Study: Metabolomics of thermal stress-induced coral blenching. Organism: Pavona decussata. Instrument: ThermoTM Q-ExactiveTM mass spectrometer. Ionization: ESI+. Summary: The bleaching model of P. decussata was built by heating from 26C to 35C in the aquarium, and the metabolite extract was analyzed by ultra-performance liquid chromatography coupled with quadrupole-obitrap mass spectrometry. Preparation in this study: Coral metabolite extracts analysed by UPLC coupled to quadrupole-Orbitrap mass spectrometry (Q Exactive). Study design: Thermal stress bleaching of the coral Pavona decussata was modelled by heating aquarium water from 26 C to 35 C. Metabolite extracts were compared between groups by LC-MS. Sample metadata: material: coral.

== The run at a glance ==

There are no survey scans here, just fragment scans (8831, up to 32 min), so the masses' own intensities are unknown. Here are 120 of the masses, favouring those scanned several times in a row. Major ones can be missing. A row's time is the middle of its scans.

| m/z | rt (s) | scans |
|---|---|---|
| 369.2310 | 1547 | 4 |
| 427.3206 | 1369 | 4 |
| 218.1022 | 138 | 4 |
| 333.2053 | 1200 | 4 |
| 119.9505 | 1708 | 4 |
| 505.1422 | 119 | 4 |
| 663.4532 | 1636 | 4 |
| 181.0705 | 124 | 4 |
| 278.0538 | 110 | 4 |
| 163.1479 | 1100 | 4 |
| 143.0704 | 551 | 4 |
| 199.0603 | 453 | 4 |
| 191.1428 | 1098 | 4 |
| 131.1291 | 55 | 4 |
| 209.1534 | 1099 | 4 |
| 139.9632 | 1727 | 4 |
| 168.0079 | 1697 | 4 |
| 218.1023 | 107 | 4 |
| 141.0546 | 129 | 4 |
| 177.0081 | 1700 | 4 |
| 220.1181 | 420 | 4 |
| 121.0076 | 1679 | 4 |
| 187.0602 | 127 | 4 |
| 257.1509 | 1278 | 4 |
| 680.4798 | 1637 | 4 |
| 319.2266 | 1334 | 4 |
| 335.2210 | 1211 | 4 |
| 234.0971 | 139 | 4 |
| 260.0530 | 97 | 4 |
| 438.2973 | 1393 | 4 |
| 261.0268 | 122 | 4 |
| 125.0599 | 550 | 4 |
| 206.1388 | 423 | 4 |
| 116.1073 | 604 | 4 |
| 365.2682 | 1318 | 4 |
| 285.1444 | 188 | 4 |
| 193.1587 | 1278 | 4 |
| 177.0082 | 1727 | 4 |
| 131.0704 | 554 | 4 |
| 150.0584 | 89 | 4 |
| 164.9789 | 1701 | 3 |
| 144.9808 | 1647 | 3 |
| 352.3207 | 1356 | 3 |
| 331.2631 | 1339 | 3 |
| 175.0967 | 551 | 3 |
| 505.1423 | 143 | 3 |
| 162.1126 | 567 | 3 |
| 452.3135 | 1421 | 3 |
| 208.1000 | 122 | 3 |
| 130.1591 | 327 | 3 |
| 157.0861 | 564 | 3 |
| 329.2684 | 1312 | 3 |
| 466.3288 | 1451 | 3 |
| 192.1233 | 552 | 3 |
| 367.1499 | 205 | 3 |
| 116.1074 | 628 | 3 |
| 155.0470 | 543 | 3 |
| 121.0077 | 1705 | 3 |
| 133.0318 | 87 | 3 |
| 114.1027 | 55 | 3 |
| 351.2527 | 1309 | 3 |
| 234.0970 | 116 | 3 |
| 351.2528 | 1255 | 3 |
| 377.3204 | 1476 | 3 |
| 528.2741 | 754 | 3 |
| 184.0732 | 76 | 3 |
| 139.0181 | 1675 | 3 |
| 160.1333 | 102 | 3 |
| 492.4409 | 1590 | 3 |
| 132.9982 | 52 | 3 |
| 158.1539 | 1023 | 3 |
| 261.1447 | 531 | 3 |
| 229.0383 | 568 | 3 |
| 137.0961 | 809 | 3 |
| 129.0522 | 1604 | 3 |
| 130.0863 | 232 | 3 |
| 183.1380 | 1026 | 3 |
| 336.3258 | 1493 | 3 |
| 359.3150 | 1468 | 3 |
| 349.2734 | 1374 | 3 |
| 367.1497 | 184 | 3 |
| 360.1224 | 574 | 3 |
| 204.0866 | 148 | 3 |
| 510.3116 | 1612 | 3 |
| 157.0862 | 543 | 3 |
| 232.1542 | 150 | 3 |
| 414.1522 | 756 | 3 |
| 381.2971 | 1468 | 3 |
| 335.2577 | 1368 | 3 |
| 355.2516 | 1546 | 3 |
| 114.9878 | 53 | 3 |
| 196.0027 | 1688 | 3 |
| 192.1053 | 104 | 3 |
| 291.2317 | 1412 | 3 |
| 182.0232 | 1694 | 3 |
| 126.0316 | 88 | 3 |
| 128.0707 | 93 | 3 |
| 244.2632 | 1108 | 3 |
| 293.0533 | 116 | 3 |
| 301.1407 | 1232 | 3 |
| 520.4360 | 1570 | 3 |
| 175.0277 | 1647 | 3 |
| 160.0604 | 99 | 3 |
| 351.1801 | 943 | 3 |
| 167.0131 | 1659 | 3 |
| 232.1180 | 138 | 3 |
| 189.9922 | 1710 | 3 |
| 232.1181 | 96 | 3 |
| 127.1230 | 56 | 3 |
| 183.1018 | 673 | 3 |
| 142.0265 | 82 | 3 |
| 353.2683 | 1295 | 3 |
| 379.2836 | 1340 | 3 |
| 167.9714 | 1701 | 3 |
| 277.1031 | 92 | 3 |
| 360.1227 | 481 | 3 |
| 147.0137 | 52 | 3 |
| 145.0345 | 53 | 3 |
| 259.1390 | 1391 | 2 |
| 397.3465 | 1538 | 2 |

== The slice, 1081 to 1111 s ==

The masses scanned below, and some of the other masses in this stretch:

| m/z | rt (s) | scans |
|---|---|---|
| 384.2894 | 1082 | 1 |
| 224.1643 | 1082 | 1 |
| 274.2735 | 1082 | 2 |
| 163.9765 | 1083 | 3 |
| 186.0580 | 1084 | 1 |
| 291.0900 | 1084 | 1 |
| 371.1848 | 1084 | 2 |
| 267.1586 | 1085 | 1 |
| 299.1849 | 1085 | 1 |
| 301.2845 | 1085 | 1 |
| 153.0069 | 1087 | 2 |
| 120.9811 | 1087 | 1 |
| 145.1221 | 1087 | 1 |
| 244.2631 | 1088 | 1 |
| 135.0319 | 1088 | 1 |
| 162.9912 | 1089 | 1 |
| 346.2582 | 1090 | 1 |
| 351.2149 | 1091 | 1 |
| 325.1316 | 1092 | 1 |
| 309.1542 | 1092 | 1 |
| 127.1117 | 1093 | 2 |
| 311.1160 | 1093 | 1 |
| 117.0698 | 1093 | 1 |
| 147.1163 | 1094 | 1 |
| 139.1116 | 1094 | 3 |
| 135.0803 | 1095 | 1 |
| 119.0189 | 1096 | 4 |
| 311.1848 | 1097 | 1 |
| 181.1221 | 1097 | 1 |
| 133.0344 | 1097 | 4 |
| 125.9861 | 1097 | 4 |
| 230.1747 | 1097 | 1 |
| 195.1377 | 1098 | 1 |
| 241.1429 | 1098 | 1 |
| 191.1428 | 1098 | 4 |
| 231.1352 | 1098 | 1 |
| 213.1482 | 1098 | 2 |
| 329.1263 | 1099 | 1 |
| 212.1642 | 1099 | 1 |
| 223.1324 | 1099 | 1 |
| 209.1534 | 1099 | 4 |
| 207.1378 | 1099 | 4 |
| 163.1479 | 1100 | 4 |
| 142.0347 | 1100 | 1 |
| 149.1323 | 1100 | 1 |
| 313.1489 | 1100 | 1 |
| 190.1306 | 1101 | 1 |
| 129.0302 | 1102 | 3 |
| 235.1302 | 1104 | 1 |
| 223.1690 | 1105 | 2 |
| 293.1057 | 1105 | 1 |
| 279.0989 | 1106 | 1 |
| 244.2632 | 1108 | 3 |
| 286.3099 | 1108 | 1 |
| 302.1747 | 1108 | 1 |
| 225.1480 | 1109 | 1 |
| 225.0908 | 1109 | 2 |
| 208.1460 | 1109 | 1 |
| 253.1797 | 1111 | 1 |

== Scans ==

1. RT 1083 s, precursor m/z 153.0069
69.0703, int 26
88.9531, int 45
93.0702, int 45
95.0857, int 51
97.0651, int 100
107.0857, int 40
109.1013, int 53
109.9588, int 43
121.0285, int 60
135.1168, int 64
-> Unknown.

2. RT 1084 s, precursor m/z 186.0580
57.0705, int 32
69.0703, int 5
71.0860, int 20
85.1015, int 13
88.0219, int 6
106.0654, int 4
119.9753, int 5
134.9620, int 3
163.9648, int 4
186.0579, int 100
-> By mass alone: 106.0654 C7H8N+, 71.0860 C5H11+, 69.0703 C5H9+, 57.0705 C4H9+.

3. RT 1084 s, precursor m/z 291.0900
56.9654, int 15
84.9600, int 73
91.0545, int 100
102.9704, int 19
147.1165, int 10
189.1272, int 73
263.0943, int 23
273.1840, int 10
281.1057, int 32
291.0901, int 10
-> By mass alone: 147.1165 C11H15+, 91.0545 C7H7+. Commonly read as 91.0545 (benzyl or tropylium), though other structures fit.

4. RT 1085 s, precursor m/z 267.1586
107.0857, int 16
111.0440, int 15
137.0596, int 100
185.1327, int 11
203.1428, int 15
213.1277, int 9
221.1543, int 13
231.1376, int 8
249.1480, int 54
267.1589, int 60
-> Ion formula C15H23O4+; adduct and structure open.
Peaks: 107.0857: C8H11+; 111.0440: C6H7O2+; 137.0596: C8H9O2+; 185.1327: C14H17+; 203.1428: C14H19O+; 213.1277: C15H17O+; 221.1543: C14H21O2+; 231.1376: C15H19O2+; 249.1480: C15H21O3+; 267.1589: precursor

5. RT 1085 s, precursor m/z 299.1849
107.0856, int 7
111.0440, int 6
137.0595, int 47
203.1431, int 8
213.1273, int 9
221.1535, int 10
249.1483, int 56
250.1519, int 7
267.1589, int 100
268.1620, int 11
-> Likely formula C16H26O5 ([M+H]+, ion C16H27O5+).
Peaks: 107.0856: C8H11+; 111.0440: C6H7O2+; 137.0595: C8H9O2+; 203.1431: C14H19O+; 213.1273: C15H17O+; 221.1535: C14H21O2+; 249.1483: C15H21O3+; 267.1589: C15H23O4+
Ranked candidates for C16H26O5 [M+H]+: 13% 9-(2-methoxy-3,4-dimethyl-5-oxofuran-2-yl)nonanoic acid, COC1(CCCCCCCCC(=O)O)OC(=O)C(C)=C1C (in silico); 87% not listed

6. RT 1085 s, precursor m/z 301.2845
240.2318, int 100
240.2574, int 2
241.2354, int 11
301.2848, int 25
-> Likely lauramidopropyl dimethylamine oxide, CCCCCCCCCCCC(=O)NCCC[N+](C)(C)[O-] or a close isomer (C17H36N2O2, [M+H]+). Class: Fatty Acyls.
Peaks: 240.2318: C15H30NO+; 301.2848: precursor

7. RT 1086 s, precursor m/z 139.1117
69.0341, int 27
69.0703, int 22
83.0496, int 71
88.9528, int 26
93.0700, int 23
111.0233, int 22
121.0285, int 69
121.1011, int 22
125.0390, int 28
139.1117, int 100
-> Ion formula C9H15O+; adduct and structure open.
Peaks: 69.0341: C4H5O+; 69.0703: C5H9+; 83.0496: C5H7O+; 93.0700: C7H9+; 121.1011: C9H13+; 139.1117: precursor

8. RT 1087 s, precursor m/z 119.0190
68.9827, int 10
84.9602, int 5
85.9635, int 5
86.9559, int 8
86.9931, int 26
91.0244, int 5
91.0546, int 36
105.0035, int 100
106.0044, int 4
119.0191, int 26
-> Probably not a sample metabolite as such: magnesium adduct ion, MgC2H7O4+.

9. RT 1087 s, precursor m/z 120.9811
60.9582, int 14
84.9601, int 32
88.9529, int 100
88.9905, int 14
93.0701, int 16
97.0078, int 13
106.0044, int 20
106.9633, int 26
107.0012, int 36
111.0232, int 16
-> Mass differences fit 2 H2O to 84.9601.

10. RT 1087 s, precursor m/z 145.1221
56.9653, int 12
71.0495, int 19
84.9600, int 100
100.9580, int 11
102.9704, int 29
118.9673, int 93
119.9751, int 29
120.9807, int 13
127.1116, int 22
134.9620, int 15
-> Likely formula C8H16O2 ([M+H]+, ion C8H17O2+). Much of the strong signal is not assigned to this ion.

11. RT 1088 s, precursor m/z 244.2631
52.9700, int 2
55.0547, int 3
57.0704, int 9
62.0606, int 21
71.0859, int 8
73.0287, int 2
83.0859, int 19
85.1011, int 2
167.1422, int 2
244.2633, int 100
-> Likely formula C15H33NO ([M+H]+, ion C15H34NO+).
Peaks: 55.0547: C4H7+; 57.0704: C4H9+; 62.0606: C2H8NO+; 71.0859: C5H11+; 83.0859: C6H11+; 85.1011: C6H13+; 244.2633: precursor
Ranked candidates for C15H33NO [M+H]+: 15% 2-(tridecan-2-ylamino)ethanol, CCCCCCCCCCCC(C)NCCO; 85% not listed

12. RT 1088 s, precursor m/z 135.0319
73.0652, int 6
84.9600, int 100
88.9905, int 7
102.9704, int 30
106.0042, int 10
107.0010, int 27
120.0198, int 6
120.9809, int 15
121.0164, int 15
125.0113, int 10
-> Probably not a sample metabolite as such: magnesium adduct ion, MgC3H11O2S+.

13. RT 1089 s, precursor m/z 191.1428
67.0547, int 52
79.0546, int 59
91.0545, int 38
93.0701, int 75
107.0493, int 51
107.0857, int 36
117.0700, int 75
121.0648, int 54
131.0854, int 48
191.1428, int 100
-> Ion formula C13H19O+; adduct and structure open.
Peaks: 67.0547: C5H7+; 79.0546: C6H7+; 91.0545: C7H7+; 93.0701: C7H9+; 107.0493: C7H7O+; 107.0857: C8H11+; 117.0700: C9H9+; 121.0648: C8H9O+; 131.0854: C10H11+; 191.1428: precursor

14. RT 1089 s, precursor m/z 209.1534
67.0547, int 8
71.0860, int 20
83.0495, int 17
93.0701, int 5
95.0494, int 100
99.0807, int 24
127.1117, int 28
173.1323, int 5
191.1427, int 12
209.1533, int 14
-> Ion formula C13H21O2+; adduct and structure open.
Peaks: 67.0547: C5H7+; 71.0860: C5H11+; 83.0495: C5H7O+; 93.0701: C7H9+; 95.0494: C6H7O+; 99.0807: C6H11O+; 127.1117: C8H15O+; 173.1323: C13H17+; 191.1427: C13H19O+; 209.1533: precursor

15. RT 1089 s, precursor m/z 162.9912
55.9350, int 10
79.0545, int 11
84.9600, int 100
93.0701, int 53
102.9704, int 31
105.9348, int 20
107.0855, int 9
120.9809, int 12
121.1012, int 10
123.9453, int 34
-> Likely inorganic or metal-containing ion. This scan alone may not settle the call.

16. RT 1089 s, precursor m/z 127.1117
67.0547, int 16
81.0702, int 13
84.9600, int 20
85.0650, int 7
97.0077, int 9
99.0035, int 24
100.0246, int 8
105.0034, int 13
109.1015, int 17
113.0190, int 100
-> Likely formula C8H14O ([M+H]+, ion C8H15O+). Much of the strong signal is not assigned to this ion.

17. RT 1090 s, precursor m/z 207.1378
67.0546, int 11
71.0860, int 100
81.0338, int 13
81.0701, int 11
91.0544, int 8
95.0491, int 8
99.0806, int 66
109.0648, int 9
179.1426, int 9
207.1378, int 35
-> Ion formula C13H19O2+; adduct and structure open.
Peaks: 67.0546: C5H7+; 71.0860: C5H11+; 81.0338: C5H5O+; 81.0701: C6H9+; 91.0544: C7H7+; 95.0491: C6H7O+; 99.0806: C6H11O+; 109.0648: C7H9O+; 179.1426: C12H19O+; 207.1378: precursor

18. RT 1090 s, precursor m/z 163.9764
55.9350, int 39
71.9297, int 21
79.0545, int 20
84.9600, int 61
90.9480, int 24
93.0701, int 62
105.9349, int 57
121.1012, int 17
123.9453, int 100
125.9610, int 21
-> Likely inorganic or metal-containing ion. This scan alone may not settle the call.

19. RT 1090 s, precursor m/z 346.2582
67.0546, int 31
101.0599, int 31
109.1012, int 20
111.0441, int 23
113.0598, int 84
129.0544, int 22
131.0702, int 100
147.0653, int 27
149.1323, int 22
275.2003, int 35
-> Tentatively the lipid FA 18:2;O3 (C18H32O5, [M+NH4]+).
Peaks: 67.0546: C5H7+; 101.0599: C5H9O2+; 109.1012: C8H13+; 111.0441: C6H7O2+; 113.0598: C6H9O2+; 129.0544: C6H9O3+; 131.0702: C6H11O3+; 147.0653: C6H11O4+; 149.1323: C11H17+; 275.2003: C18H27O2+

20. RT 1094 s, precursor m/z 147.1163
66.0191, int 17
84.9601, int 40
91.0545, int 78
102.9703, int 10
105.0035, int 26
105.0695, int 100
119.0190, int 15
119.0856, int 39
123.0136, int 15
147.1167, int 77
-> Ion formula C11H15+; adduct and structure open. May be an in-source fragment.
Peaks: 91.0545: C7H7+; 105.0695: C8H9+; 119.0856: C9H11+; 147.1167: precursor

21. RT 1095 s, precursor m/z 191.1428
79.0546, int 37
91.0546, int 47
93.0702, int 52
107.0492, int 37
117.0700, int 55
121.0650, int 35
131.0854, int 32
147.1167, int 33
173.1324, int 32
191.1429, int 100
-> Ion formula C13H19O+; adduct and structure open.
Peaks: 79.0546: C6H7+; 91.0546: C7H7+; 93.0702: C7H9+; 107.0492: C7H7O+; 117.0700: C9H9+; 121.0650: C8H9O+; 131.0854: C10H11+; 147.1167: C11H15+; 173.1324: C13H17+; 191.1429: precursor

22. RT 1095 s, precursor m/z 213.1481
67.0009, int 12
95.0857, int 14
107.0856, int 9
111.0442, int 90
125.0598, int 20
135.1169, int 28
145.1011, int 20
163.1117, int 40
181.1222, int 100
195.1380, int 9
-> Ion formula C12H21O3+; adduct and structure open.
Peaks: 95.0857: C7H11+; 107.0856: C8H11+; 111.0442: C6H7O2+; 125.0598: C7H9O2+; 135.1169: C10H15+; 145.1011: C11H13+; 163.1117: C11H15O+; 181.1222: C11H17O2+; 195.1380: C12H19O2+

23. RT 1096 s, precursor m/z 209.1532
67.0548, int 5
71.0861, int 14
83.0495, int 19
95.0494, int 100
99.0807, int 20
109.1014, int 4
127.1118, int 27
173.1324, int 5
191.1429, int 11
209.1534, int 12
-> Ion formula C13H21O2+; adduct and structure open.
Peaks: 67.0548: C5H7+; 71.0861: C5H11+; 83.0495: C5H7O+; 95.0494: C6H7O+; 99.0807: C6H11O+; 109.1014: C8H13+; 127.1118: C8H15O+; 173.1324: C13H17+; 191.1429: C13H19O+; 209.1534: precursor

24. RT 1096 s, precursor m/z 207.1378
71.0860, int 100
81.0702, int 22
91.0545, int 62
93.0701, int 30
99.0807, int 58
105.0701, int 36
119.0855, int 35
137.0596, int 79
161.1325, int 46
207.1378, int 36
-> Ion formula C13H19O2+; adduct and structure open.
Peaks: 71.0860: C5H11+; 81.0702: C6H9+; 91.0545: C7H7+; 93.0701: C7H9+; 99.0807: C6H11O+; 105.0701: C8H9+; 119.0855: C9H11+; 137.0596: C8H9O2+; 161.1325: C12H17+; 207.1378: precursor

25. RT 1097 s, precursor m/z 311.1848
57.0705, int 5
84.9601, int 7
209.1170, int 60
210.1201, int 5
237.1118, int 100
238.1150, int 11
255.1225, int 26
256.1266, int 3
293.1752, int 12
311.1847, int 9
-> Tentative composition C17H27O5+.
Peaks: 57.0705: C4H9+; 209.1170: C12H17O3+; 237.1118: C13H17O4+; 255.1225: C13H19O5+; 293.1752: C17H25O4+; 311.1847: precursor

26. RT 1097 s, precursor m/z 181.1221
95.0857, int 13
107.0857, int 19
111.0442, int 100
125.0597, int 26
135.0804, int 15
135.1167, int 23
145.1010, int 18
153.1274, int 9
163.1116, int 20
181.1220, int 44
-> Ion formula C11H17O2+; adduct and structure open.
Peaks: 95.0857: C7H11+; 107.0857: C8H11+; 111.0442: C6H7O2+; 125.0597: C7H9O2+; 135.0804: C9H11O+; 135.1167: C10H15+; 145.1010: C11H13+; 153.1274: C10H17O+; 163.1116: C11H15O+; 181.1220: precursor

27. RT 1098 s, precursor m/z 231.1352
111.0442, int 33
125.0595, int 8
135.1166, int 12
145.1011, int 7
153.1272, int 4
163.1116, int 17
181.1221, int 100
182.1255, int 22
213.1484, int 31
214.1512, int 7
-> Tentative composition C13H20NaO2+. Another ion of the same compound would help confirm this.
Peaks: 111.0442: C6H7O2+; 125.0595: C7H9O2+; 135.1166: C10H15+; 145.1011: C11H13+; 163.1116: C11H15O+; 181.1221: C11H17O2+

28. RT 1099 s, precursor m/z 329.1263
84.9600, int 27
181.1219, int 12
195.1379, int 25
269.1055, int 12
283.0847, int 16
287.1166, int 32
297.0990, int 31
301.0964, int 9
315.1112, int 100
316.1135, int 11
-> Mass differences fit C2H2O to 287.1166, C2H6O to 283.0847, C2H4O2 to 269.1055.

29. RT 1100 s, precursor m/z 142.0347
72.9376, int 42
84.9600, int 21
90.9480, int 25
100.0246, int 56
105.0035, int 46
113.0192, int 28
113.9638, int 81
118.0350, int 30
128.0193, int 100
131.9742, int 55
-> Mass differences fit C2H2O to 100.0246.

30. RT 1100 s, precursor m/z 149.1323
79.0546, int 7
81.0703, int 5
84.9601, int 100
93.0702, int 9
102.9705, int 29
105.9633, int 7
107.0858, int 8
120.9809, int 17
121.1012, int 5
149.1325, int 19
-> Ion formula C11H17+; adduct and structure open. May be an in-source fragment. Much of the strong signal is not assigned to this ion.

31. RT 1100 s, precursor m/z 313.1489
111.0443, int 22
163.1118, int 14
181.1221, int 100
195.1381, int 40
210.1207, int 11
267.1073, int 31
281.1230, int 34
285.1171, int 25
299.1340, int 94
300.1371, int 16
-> Mass differences fit C2H4 to 285.1171, CH4O to 281.1230, C2H6O to 267.1073. Candidate ion formulas, none certain: C12H25O9+, score 0.62. If right, neutral C12H24O9, [M+H]+. If C12H25O9+: fragment formulas: 299.1340 C11H23O9+, 281.1230 C11H21O8+, 267.1073 C10H19O8+, 181.1221 C11H17O2+, 163.1118 C11H15O+, 111.0443 C6H7O2+.

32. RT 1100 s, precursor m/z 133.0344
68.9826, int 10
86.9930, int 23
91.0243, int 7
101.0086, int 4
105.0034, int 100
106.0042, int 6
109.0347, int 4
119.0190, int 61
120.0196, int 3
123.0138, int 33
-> Probably not a sample metabolite as such: magnesium adduct ion, MgC3H9O4+.

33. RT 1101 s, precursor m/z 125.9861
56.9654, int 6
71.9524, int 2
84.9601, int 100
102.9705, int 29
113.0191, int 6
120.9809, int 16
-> Probably not a sample metabolite as such: calcium adduct ion, CaC3H4NO2+.

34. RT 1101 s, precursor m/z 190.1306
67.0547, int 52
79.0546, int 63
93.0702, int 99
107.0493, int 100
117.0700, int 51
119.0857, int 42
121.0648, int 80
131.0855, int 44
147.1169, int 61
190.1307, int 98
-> Likely formula C13H16O ([M+H]+, ion C13H17O+). The selected precursor is its M+1 isotope peak.

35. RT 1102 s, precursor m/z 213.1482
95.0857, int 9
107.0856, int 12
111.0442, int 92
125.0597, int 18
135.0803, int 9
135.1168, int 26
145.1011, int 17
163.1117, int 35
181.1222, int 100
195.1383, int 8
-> Ion formula C12H21O3+; adduct and structure open.
Peaks: 95.0857: C7H11+; 107.0856: C8H11+; 111.0442: C6H7O2+; 125.0597: C7H9O2+; 135.0803: C9H11O+; 135.1168: C10H15+; 145.1011: C11H13+; 163.1117: C11H15O+; 181.1222: C11H17O2+; 195.1383: C12H19O2+

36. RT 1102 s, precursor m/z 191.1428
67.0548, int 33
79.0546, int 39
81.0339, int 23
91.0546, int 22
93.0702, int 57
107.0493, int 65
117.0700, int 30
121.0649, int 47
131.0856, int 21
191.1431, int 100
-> Ion formula C13H19O+; adduct and structure open.
Peaks: 67.0548: C5H7+; 79.0546: C6H7+; 81.0339: C5H5O+; 91.0546: C7H7+; 93.0702: C7H9+; 107.0493: C7H7O+; 117.0700: C9H9+; 121.0649: C8H9O+; 131.0856: C10H11+; 191.1431: precursor

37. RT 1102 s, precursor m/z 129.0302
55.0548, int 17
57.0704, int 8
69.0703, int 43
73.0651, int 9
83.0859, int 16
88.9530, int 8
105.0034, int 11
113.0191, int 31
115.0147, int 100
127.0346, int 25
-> Unknown.

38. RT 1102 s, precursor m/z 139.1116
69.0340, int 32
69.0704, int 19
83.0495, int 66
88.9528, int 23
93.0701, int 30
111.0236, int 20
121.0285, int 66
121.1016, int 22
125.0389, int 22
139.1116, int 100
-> Ion formula C9H15O+; adduct and structure open.
Peaks: 69.0340: C4H5O+; 69.0704: C5H9+; 83.0495: C5H7O+; 93.0701: C7H9+; 121.1016: C9H13+; 139.1116: precursor

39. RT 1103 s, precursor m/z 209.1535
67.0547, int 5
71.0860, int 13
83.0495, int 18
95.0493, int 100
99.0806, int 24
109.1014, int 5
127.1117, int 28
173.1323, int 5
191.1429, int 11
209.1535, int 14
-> Ion formula C13H21O2+; adduct and structure open.
Peaks: 67.0547: C5H7+; 71.0860: C5H11+; 83.0495: C5H7O+; 95.0493: C6H7O+; 99.0806: C6H11O+; 109.1014: C8H13+; 127.1117: C8H15O+; 173.1323: C13H17+; 191.1429: C13H19O+; 209.1535: precursor

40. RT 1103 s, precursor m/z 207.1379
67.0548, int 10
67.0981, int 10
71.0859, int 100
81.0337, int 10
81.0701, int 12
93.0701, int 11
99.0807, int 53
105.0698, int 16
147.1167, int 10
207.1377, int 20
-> Ion formula C13H19O2+; adduct and structure open.
Peaks: 67.0548: C5H7+; 71.0859: C5H11+; 81.0337: C5H5O+; 81.0701: C6H9+; 93.0701: C7H9+; 99.0807: C6H11O+; 105.0698: C8H9+; 147.1167: C11H15+; 207.1377: precursor

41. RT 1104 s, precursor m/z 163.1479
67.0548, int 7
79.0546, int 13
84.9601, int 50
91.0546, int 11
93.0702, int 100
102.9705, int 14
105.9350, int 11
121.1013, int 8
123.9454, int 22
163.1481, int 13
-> Ion formula C12H19+; adduct and structure open. This scan alone may not settle the call.
Peaks: 67.0548: C5H7+; 79.0546: C6H7+; 91.0546: C7H7+; 93.0702: C7H9+; 121.1013: C9H13+; 163.1481: precursor

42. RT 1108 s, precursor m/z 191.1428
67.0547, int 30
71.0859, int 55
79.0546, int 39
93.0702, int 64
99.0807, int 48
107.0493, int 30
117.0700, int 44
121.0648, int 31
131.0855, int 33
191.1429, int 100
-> Ion formula C13H19O+; adduct and structure open.
Peaks: 67.0547: C5H7+; 71.0859: C5H11+; 79.0546: C6H7+; 93.0702: C7H9+; 99.0807: C6H11O+; 107.0493: C7H7O+; 117.0700: C9H9+; 121.0648: C8H9O+; 131.0855: C10H11+; 191.1429: precursor

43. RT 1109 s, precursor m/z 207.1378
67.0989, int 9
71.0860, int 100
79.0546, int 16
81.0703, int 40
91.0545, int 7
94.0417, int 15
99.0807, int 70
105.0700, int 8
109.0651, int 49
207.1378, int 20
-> Ion formula C13H19O2+; adduct and structure open.
Peaks: 71.0860: C5H11+; 79.0546: C6H7+; 81.0703: C6H9+; 91.0545: C7H7+; 94.0417: C6H6O+•; 99.0807: C6H11O+; 105.0700: C8H9+; 109.0651: C7H9O+; 207.1378: precursor

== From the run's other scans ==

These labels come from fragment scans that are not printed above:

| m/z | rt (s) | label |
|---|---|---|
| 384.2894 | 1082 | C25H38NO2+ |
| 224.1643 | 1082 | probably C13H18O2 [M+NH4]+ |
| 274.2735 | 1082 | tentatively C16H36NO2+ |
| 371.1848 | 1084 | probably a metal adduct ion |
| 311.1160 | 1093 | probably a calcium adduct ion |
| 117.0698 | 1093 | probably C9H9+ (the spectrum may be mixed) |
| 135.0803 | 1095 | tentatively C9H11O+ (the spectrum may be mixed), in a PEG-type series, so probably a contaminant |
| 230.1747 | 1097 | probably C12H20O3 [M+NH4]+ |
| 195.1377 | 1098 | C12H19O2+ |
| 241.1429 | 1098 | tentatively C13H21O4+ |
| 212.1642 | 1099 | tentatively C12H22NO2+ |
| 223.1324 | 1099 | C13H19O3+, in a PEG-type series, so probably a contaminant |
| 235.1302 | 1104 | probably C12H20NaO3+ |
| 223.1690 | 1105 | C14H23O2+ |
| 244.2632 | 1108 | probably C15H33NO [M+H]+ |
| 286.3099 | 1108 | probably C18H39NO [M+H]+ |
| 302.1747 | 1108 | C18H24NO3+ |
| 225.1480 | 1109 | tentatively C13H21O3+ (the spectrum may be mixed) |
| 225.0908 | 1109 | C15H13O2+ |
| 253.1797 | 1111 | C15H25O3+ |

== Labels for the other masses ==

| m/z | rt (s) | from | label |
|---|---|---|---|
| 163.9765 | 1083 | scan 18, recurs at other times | probably an inorganic or metal-containing ion (perhaps background, or a peak's tail) |
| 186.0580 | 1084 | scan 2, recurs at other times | no label (perhaps background, or a peak's tail) |
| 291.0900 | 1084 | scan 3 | no label |
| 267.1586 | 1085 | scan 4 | C15H23O4+, in a PEG-type series, so probably a contaminant |
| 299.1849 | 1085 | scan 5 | probably C16H26O5 [M+H]+ |
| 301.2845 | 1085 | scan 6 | likely lauramidopropyl dimethylamine oxide or an isomer, C17H36N2O2 [M+H]+, usually a lab contaminant |
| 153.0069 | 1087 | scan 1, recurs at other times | no label (perhaps background, or a peak's tail) |
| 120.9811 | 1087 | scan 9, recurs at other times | no label (perhaps background, or a peak's tail) |
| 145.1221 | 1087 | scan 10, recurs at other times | probably C8H16O2 [M+H]+ (the spectrum may be mixed) (perhaps background, or a peak's tail) |
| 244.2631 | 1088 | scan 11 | probably C15H33NO [M+H]+ |
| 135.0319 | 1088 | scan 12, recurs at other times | probably a magnesium adduct ion (perhaps background, or a peak's tail) |
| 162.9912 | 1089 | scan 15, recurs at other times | probably an inorganic or metal-containing ion (perhaps background, or a peak's tail) |
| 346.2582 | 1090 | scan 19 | tentatively FA 18:2;O3, C18H32O5 [M+NH4]+ |
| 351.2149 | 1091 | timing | probably [M+Na]+ of the molecule that gives 346.2582 (tentatively FA 18:2;O3) |
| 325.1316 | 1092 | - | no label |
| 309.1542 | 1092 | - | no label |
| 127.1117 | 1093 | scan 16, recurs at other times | probably C8H14O [M+H]+ (the spectrum may be mixed) (perhaps background, or a peak's tail) |
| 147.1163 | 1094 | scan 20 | probably C11H15+ |
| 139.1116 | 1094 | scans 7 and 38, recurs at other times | C9H15O+ (perhaps background, or a peak's tail) |
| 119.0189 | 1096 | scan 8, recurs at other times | probably a magnesium adduct ion (perhaps background, or a peak's tail) |
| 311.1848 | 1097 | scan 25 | tentatively C17H27O5+, in a PEG-type series, so probably a contaminant |
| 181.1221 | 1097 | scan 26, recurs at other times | C11H17O2+ (perhaps background, or a peak's tail) |
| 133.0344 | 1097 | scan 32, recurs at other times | probably a magnesium adduct ion (perhaps background, or a peak's tail) |
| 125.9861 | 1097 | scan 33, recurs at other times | probably a calcium adduct ion (perhaps background, or a peak's tail) |
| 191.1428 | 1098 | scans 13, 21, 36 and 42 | C13H19O+ |
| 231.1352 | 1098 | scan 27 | tentatively C13H20NaO2+ |
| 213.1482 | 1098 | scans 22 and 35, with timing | probably [M+H]+ of the molecule that gives 230.1747 (C12H20O3) |
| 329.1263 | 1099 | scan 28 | no label |
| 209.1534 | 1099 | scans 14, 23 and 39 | C13H21O2+ |
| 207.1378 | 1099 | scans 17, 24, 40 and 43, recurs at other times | C13H19O2+ (perhaps background, or a peak's tail) |
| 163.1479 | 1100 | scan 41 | probably C12H19+ |
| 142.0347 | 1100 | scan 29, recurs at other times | no label (perhaps background, or a peak's tail) |
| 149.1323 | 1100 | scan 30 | probably C11H17+ (the spectrum may be mixed) |
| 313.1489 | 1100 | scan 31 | no label |
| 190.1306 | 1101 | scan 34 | perhaps an isotope peak of C13H17O+ |
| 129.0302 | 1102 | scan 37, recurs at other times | no label (perhaps background, or a peak's tail) |
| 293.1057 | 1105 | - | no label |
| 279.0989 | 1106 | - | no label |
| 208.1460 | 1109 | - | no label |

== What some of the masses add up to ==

- At 1090 s, 2 masses probably come from one molecule, tentatively FA 18:2;O3 (C18H32O5): 346.2582 [M+NH4]+ and 351.2149 [M+Na]+.
- At 1097 s, 2 masses probably come from one molecule, C12H20O3: 230.1747 [M+NH4]+ and 213.1482 [M+H]+.